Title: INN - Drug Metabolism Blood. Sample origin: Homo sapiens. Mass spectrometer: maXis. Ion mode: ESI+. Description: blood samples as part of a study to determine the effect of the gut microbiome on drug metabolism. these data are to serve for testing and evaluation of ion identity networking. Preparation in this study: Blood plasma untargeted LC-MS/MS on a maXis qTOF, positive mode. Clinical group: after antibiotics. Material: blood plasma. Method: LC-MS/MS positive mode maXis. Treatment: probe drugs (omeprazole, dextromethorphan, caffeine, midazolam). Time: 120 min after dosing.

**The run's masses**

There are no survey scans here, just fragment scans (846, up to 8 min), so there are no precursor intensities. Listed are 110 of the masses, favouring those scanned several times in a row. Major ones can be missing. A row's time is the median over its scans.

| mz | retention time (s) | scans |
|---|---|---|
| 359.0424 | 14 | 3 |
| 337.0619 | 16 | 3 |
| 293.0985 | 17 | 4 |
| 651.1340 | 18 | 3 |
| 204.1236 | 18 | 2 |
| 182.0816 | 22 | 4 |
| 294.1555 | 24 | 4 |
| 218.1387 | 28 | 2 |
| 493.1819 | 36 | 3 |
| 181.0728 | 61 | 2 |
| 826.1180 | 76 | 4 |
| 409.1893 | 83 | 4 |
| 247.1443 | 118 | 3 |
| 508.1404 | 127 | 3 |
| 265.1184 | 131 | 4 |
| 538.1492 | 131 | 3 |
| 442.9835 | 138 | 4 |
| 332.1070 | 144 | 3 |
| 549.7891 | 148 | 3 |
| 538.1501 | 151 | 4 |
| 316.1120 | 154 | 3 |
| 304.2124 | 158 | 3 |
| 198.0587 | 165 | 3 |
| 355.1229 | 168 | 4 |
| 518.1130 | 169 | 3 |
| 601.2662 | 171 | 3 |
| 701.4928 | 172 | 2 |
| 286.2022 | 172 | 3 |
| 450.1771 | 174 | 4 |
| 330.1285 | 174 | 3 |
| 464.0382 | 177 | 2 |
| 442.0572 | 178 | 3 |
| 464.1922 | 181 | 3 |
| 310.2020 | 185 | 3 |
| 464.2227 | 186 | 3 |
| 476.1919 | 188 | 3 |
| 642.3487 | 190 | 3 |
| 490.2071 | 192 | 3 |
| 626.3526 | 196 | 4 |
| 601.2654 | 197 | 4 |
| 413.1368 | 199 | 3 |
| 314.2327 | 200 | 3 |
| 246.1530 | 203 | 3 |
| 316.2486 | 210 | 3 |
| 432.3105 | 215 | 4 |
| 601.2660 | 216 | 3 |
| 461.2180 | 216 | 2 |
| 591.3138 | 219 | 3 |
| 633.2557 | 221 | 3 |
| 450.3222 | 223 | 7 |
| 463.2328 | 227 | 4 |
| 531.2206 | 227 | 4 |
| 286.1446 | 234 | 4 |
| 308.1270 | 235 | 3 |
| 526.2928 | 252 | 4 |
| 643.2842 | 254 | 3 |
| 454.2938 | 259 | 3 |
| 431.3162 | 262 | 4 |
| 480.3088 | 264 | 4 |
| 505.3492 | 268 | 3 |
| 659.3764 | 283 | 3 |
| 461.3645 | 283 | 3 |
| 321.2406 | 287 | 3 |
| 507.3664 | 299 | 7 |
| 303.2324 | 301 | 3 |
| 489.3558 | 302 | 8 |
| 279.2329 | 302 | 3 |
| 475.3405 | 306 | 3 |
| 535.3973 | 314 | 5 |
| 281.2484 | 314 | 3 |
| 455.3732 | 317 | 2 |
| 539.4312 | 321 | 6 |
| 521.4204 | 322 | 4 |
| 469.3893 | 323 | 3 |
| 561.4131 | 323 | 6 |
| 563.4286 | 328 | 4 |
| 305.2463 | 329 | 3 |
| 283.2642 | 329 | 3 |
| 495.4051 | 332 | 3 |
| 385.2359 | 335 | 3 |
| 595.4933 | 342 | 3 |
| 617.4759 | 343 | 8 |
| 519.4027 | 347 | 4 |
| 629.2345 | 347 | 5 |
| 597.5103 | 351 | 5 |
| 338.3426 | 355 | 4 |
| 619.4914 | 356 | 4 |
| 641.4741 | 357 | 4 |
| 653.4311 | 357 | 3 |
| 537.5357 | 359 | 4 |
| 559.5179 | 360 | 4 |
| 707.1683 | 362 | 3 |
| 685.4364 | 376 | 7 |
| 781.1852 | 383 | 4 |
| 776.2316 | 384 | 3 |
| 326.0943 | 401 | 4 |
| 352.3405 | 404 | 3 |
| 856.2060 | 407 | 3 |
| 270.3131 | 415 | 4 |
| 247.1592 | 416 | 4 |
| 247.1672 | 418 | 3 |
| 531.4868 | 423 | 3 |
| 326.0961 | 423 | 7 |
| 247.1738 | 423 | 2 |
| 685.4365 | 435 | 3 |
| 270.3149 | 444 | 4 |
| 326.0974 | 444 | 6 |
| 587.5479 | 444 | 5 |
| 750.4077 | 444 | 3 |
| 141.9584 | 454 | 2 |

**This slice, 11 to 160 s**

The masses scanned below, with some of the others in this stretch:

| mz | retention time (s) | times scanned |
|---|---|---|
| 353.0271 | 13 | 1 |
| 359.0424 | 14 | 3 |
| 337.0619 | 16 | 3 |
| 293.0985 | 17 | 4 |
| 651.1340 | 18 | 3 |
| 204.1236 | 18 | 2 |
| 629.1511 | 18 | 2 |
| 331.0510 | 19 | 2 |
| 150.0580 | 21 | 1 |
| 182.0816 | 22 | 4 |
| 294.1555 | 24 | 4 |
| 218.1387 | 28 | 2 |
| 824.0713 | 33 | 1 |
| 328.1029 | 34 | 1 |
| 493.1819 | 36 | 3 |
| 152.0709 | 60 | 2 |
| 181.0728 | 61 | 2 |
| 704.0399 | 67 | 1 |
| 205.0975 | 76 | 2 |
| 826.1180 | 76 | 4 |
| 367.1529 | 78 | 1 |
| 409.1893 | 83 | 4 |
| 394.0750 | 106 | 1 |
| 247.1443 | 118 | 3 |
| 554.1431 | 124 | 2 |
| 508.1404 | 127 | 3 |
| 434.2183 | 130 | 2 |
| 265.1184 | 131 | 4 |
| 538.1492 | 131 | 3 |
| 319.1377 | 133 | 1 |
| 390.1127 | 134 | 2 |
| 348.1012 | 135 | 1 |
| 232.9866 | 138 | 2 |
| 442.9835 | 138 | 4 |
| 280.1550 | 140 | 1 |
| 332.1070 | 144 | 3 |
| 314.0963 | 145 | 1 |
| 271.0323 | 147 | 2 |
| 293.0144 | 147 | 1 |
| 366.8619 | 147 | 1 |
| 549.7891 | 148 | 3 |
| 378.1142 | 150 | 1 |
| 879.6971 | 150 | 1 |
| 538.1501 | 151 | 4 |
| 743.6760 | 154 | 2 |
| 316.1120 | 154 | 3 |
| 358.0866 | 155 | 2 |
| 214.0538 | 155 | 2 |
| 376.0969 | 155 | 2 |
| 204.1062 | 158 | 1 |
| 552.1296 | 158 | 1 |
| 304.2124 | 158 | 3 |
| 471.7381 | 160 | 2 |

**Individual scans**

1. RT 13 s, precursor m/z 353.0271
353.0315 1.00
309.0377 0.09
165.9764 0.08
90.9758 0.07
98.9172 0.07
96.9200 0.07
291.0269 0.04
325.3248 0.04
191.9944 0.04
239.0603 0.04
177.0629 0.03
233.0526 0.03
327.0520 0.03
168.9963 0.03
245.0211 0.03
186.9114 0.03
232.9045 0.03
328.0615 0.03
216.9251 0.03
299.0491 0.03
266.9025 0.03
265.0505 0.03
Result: Neutral losses: CO2 to 309.0377. Formula: undetermined. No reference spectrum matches.

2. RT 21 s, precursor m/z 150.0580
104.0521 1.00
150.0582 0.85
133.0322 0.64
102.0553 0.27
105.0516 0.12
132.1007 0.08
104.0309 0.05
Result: The ion is C5H12NO2S+. Likely class: Carboxylic acids and derivatives.
Assigned peaks:
- 102.0553 C4H8NO2+ (CH4S lost)
- 104.0521 C4H10NS+ (CH2O2 lost)
- 133.0322 C5H9O2S+ (NH3 lost)
- 150.0582 precursor

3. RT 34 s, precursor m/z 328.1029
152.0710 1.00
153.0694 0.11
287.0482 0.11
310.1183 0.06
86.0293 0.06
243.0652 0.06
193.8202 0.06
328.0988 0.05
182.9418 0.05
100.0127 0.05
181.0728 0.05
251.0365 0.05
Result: Likely Acetaminophen glucuronide, CC(=O)Nc1ccc(OC2OC(C(=O)O)C(O)C(O)C2O)cc1 or a close isomer (C14H17NO8, [M+H]+). Likely class: Organooxygen compounds.
Assigned peaks:
- 152.0710 C8H10NO2+ (C6H8O6 lost)
- 153.0694 C12H9+

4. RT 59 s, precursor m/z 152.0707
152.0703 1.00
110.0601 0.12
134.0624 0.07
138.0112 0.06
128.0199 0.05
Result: C8H10NO2+; most likely C8H9NO2 as [M+H]+. No structure assigned.

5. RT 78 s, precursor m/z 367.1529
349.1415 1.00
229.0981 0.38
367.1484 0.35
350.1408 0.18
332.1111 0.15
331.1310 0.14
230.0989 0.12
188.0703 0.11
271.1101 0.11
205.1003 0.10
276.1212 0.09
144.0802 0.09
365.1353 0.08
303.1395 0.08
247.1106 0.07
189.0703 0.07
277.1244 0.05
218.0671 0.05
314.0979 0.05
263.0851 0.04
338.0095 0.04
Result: C17H23N2O7+; most likely C17H22N2O7 as [M+H]+. No structure assigned.
Assigned peaks:
- 144.0802 C10H10N+
- 188.0703 C11H10NO2+ (C6H13NO5 lost)
- 189.0703 C15H9+
- 205.1003 C16H13+
- 218.0671 C8H12NO6+ (C9H11NO lost)
- 229.0981 C13H13N2O2+ (C4H10O5 lost)
- 247.1106 C13H15N2O3+ (C4H8O4 lost)
- 263.0851 C9H15N2O7+ (C8H8 lost)
- 271.1101 C15H15N2O3+
- 276.1212 C15H18NO4+ (C2H5NO3 lost)
- 331.1310 C17H19N2O5+ (2 H2O lost)
- 332.1111 C17H18NO6+ (H2O + NH3 lost)
- 349.1415 C17H21N2O6+ (H2O lost)
- 367.1484 precursor

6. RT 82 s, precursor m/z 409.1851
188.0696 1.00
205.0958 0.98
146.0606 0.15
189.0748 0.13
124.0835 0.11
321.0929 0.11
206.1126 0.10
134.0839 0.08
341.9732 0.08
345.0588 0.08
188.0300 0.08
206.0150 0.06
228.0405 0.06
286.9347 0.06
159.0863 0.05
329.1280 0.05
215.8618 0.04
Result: The ion is C22H25N4O4+.
Assigned peaks:
- 146.0606 C9H8NO+
- 159.0863 C5H11N4O2+
- 188.0696 C11H10NO2+
- 205.0958 C11H13N2O2+
- 206.1126 C7H16N3O4+
- 228.0405 C11H6N3O3+ (C11H19NO lost)

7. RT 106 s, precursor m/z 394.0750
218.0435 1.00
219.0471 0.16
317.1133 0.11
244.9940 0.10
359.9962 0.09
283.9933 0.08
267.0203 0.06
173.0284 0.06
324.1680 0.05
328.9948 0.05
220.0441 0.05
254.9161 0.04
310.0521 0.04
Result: Neutral losses: C6H8O6 to 218.0435. Tentative formulas, best first: C15H17NNaO10+ 0.28; C21H16NO5S+ 0.15. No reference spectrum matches.

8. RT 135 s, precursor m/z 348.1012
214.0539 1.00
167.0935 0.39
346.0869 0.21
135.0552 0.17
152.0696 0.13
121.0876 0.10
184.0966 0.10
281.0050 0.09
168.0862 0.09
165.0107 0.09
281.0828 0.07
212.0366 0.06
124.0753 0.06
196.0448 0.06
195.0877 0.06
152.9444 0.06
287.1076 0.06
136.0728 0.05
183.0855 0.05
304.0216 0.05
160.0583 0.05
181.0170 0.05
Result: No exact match. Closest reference: 5-hydroxyomeprazole, COc1ccc2[nH]c(S(=O)Cc3ncc(CO)c(OC)c3C)nc2c1 ([M+H]+ 362.1169), shifted by -14.0157 (-CH2). That gives C16H17N3O4S ([M+H]+). The link is tentative.
Assigned peaks:
- 124.0753 C7H10NO+
- 135.0552 C7H7N2O+
- 136.0728 C3H10N3O3+
- 152.0696 C8H10NO2+ (C8H8N2O2S lost)
- 165.0107 C7H5N2OS+ (C9H13NO3 lost)
- 184.0966 C9H14NO3+ (C7H4N2OS lost)
- 196.0448 C9H10NO2S+ (C7H8N2O2 lost)
- 214.0539 C9H12NO3S+ (C7H6N2O lost)

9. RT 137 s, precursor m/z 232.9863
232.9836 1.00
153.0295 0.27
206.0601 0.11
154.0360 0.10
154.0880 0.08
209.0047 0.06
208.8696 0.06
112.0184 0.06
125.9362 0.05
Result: Neutral losses: SO3 to 153.0295. Formula: undetermined. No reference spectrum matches.

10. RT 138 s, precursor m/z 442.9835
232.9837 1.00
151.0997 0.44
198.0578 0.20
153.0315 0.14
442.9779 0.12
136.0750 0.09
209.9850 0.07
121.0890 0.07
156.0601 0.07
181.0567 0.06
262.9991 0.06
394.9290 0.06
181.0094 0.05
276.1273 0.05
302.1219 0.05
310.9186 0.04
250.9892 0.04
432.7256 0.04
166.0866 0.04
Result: Reads as inorganic or metal-containing ion. A better scan would help confirm this.

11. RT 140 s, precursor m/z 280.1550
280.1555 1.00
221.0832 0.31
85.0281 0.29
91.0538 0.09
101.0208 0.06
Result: The ion is C15H22NO4+. Likely class: Fatty Acyls.
Assigned peaks:
- 85.0281 C4H5O2+ (C11H17NO2 lost)
- 91.0538 C7H7+ (C8H15NO4 lost)
- 221.0832 C12H13O4+ (C3H9N lost)
- 280.1555 precursor

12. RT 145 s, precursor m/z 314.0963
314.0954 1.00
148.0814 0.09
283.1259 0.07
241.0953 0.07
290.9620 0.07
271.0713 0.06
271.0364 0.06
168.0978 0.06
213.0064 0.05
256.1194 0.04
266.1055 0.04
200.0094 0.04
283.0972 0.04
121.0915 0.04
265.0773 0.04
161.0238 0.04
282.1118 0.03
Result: The ion is C16H16N3O2S+. This ion alone may not settle the call.

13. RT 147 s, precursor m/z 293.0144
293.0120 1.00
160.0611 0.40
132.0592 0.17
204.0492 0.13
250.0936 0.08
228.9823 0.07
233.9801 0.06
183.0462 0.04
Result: Likely sulfamethizole, Cc1nnc(NS(=O)(=O)c2ccc(N)cc2)s1 (C9H10N4O2S2, [M+Na]+). Likely class: Benzene and substituted derivatives. This ion alone may not settle the call.

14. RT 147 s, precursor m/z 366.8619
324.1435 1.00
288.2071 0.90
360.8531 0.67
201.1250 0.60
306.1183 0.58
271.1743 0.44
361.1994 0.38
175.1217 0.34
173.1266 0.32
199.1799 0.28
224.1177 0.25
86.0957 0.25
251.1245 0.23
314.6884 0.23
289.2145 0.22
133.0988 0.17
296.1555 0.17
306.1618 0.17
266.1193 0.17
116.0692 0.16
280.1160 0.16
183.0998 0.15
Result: Small ions: 116.0692 C5H10NO2+, 86.0957 C5H12N+. Often a marker: 86.0957 (leucine or isoleucine immonium); isomers are possible. Formula: undetermined. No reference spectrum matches.

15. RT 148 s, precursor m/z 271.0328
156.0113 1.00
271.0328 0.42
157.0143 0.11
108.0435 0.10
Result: Appears at about the same time as scan 13, and together they fit one molecule, C9H10N4O2S2, as [M+Na]+ there and [M+H]+ here. Neutral formula C9H10N4O2S2 ([M+H]+); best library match sulfamethizole, SMILES c1cc(N)ccc1S(=O)(=O)Nc1nnc(C)s1. Belongs to Benzenoids > Benzene and substituted derivatives.
Assigned peaks:
- 108.0435 C6H6NO+ (C3H5N3OS2 lost)
- 156.0113 C6H6NO2S+ from *S(=O)(=O)c1ccc(N)cc1
- 271.0328 precursor

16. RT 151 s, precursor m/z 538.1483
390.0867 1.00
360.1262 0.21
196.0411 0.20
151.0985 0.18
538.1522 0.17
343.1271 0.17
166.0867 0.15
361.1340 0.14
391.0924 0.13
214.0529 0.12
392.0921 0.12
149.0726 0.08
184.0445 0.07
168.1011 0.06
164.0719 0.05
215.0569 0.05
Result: C23H27N3O10S, [M+H]+: COc1ccc2[nH]c(S(=O)Cc3ncc(COC4OC(C(=O)O)C(O)C(O)C4O)c(OC)c3C)nc2c1 or an isomer (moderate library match).
Assigned peaks:
- 164.0719 C9H10NO2+
- 166.0867 C9H12NO2+
- 214.0529 C9H12NO3S+
- 538.1522 precursor

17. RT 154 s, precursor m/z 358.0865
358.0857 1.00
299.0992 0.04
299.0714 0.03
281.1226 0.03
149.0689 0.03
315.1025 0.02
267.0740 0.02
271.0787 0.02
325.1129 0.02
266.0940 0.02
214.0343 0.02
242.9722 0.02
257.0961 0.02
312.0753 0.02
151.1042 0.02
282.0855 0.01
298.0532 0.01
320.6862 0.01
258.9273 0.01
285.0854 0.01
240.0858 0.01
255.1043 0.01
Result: Ion formula probably C17H16N3O4S+. A better scan would help confirm this.

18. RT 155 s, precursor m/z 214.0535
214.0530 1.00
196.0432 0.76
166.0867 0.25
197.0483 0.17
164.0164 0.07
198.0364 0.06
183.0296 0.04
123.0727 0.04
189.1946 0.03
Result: C9H12NO3S+; most likely C9H11NO3S as [M+H]+. No structure assigned.
Assigned peaks:
- 164.0164 C8H6NOS+
- 166.0867 C9H12NO2+ (OS lost)
- 196.0432 C9H10NO2S+ (H2O lost)
- 214.0530 precursor
Possible structures for C9H11NO3S [M+H]+ (probability):
- 0.19 COc1cc2c(cc1OC)S(=O)CN2 (in silico)
- 0.81 not listed

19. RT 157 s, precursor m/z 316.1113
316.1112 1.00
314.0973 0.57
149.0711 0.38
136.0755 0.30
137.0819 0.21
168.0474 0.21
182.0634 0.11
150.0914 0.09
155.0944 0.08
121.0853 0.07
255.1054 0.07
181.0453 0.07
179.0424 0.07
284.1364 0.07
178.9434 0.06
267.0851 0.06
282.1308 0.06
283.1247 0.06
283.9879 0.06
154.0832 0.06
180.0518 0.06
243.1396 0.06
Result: C16H18N3O2S+; most likely C16H17N3O2S as [M+H]+. No structure assigned.
Assigned peaks:
- 136.0755 C8H10NO+ (C8H8N2OS lost)
- 149.0711 C8H9N2O+ (C8H9NOS lost)
- 150.0914 C9H12NO+ (C7H6N2OS lost)
- 168.0474 C8H10NOS+ (C8H8N2O lost)
- 182.0634 C9H12NOS+ (C7H6N2O lost)
- 284.1364 C16H18N3O2+ (S lost)
- 316.1112 precursor
Possible structures for C16H17N3O2S [M+H]+ (probability):
- 0.45 Omeprazole 4-desmethylthioether, COc1ccc2nc(SCc3[nH]cc(C)c(=O)c3C)[nH]c2c1
- 0.06 COc1ccc2nc(SCc3ncc(CO)cc3C)[nH]c2c1 (in silico)
- 0.05 COc1ccc2nc(S(=O)Cc3ncc(C)cc3C)[nH]c2c1
- 0.44 not listed

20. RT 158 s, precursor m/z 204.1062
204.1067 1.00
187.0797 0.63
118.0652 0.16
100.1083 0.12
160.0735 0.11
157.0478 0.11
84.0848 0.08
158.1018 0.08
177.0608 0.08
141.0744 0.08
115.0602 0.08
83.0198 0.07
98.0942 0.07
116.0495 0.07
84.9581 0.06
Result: Ion formula probably C9H18NO2S+. A better scan would help confirm this.
Assigned peaks:
- 118.0652 C8H8N+
- 141.0744 C8H13S+ (CH5NO2 lost)
- 158.1018 C8H16NS+ (CH2O2 lost)
- 187.0797 C9H15O2S+ (NH3 lost)
- 204.1067 precursor

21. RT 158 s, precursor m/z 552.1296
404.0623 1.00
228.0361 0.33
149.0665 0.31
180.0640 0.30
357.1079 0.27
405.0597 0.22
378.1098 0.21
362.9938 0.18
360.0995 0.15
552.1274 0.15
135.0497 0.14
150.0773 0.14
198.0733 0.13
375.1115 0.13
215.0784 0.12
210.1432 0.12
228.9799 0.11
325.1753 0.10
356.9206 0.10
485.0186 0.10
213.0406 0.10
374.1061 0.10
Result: Ion formula probably C23H26N3O11S+.
Assigned peaks:
- 150.0773 C5H12NO4+
- 180.0640 C9H10NO3+
- 198.0733 C4H12N3O6+
- 228.0361 C5H10NO9+
- 228.9799 C8H5O6S+
- 552.1274 precursor

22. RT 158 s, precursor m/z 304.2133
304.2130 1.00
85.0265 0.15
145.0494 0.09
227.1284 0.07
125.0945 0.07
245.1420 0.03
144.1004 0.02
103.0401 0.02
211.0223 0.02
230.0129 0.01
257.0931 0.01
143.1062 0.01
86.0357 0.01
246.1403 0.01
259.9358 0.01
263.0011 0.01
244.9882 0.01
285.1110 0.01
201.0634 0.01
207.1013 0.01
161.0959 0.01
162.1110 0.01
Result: The ion is C15H30NO5+. Likely class: Fatty Acyls. A better scan would help confirm this.
Assigned peaks:
- 103.0401 C4H7O3+
- 125.0945 C8H13O+ (C7H17NO4 lost)
- 143.1062 C8H15O2+ (C7H15NO3 lost)
- 144.1004 C7H14NO2+ (C8H16O3 lost)
- 145.0494 C6H9O4+ (C9H21NO lost)
- 161.0959 C11H13O+
- 162.1110 C7H16NO3+ (C8H14O2 lost)
- 227.1284 C12H19O4+
- 304.2130 precursor

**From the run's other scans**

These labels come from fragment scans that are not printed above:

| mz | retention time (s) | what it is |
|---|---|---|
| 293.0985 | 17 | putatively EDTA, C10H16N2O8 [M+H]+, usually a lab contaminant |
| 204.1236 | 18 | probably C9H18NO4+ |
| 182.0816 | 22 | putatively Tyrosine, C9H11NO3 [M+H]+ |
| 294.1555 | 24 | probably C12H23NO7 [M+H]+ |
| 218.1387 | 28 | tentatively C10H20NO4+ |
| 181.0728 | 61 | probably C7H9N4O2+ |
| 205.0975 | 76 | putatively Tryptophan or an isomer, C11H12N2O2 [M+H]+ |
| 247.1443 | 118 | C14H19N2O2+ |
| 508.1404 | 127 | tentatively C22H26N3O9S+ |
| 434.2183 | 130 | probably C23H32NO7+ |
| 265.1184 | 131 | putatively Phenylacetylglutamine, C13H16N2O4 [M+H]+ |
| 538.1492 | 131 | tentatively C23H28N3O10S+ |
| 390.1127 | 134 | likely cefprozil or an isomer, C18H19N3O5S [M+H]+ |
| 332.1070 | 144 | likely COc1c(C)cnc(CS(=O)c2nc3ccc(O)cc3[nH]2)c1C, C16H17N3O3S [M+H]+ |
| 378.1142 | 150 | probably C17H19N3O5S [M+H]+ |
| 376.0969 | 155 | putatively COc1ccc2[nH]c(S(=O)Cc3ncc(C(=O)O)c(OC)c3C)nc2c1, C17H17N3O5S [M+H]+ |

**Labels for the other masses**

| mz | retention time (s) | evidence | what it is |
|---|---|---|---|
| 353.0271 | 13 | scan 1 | unknown |
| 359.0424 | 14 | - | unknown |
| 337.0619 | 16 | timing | probably [M+2Na-H]+ of the molecule that gives 293.0985 (putatively EDTA), usually a lab contaminant |
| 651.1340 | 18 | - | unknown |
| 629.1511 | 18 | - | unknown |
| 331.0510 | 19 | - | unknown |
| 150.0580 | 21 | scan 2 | C5H12NO2S+ |
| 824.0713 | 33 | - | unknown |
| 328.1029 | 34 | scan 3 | likely Acetaminophen glucuronide or an isomer, C14H17NO8 [M+H]+ |
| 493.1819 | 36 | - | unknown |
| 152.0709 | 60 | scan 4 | probably C8H9NO2 [M+H]+ |
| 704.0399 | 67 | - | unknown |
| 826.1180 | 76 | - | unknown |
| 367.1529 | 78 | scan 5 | probably C17H22N2O7 [M+H]+ |
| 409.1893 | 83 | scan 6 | C22H25N4O4+ |
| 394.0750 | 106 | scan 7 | unknown |
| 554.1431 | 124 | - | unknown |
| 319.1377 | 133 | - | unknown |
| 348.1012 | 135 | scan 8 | probably C16H17N3O4S [M+H]+ |
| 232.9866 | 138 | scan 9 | unknown |
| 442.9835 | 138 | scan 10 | probably an inorganic or metal-containing ion |
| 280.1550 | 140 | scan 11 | C15H22NO4+ |
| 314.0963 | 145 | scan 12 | probably C16H16N3O2S+ |
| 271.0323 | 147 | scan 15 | putatively sulfamethizole, C9H10N4O2S2 [M+H]+, often an added standard |
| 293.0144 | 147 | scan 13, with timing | probably [M+Na]+ of the molecule that gives 271.0323 (putatively sulfamethizole), often an added standard |
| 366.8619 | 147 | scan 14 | unknown |
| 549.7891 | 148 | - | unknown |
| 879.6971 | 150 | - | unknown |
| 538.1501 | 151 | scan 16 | tentatively COc1ccc2[nH]c(S(=O)Cc3ncc(COC4OC(C(=O)O)C(O)C(O)C4O)c(OC)c3C)nc2c1 or an isomer, C23H27N3O10S [M+H]+ |
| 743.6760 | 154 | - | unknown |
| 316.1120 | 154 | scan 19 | probably C16H17N3O2S [M+H]+ |
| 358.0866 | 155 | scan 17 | tentatively C17H16N3O4S+ |
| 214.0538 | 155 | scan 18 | probably C9H11NO3S [M+H]+ |
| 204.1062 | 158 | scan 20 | tentatively C9H18NO2S+ |
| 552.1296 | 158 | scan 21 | tentatively C23H26N3O11S+ |
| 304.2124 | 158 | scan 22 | probably C15H30NO5+ |
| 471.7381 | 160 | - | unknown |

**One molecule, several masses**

- At 17 s, 2 masses probably come from one molecule, putatively EDTA (C10H16N2O8), usually a lab contaminant: 293.0985 [M+H]+ and 337.0619 [M+2Na-H]+.
- At 147 s, 2 masses probably come from one molecule, putatively sulfamethizole (C9H10N4O2S2), often an added standard: 271.0323 [M+H]+ and 293.0144 [M+Na]+.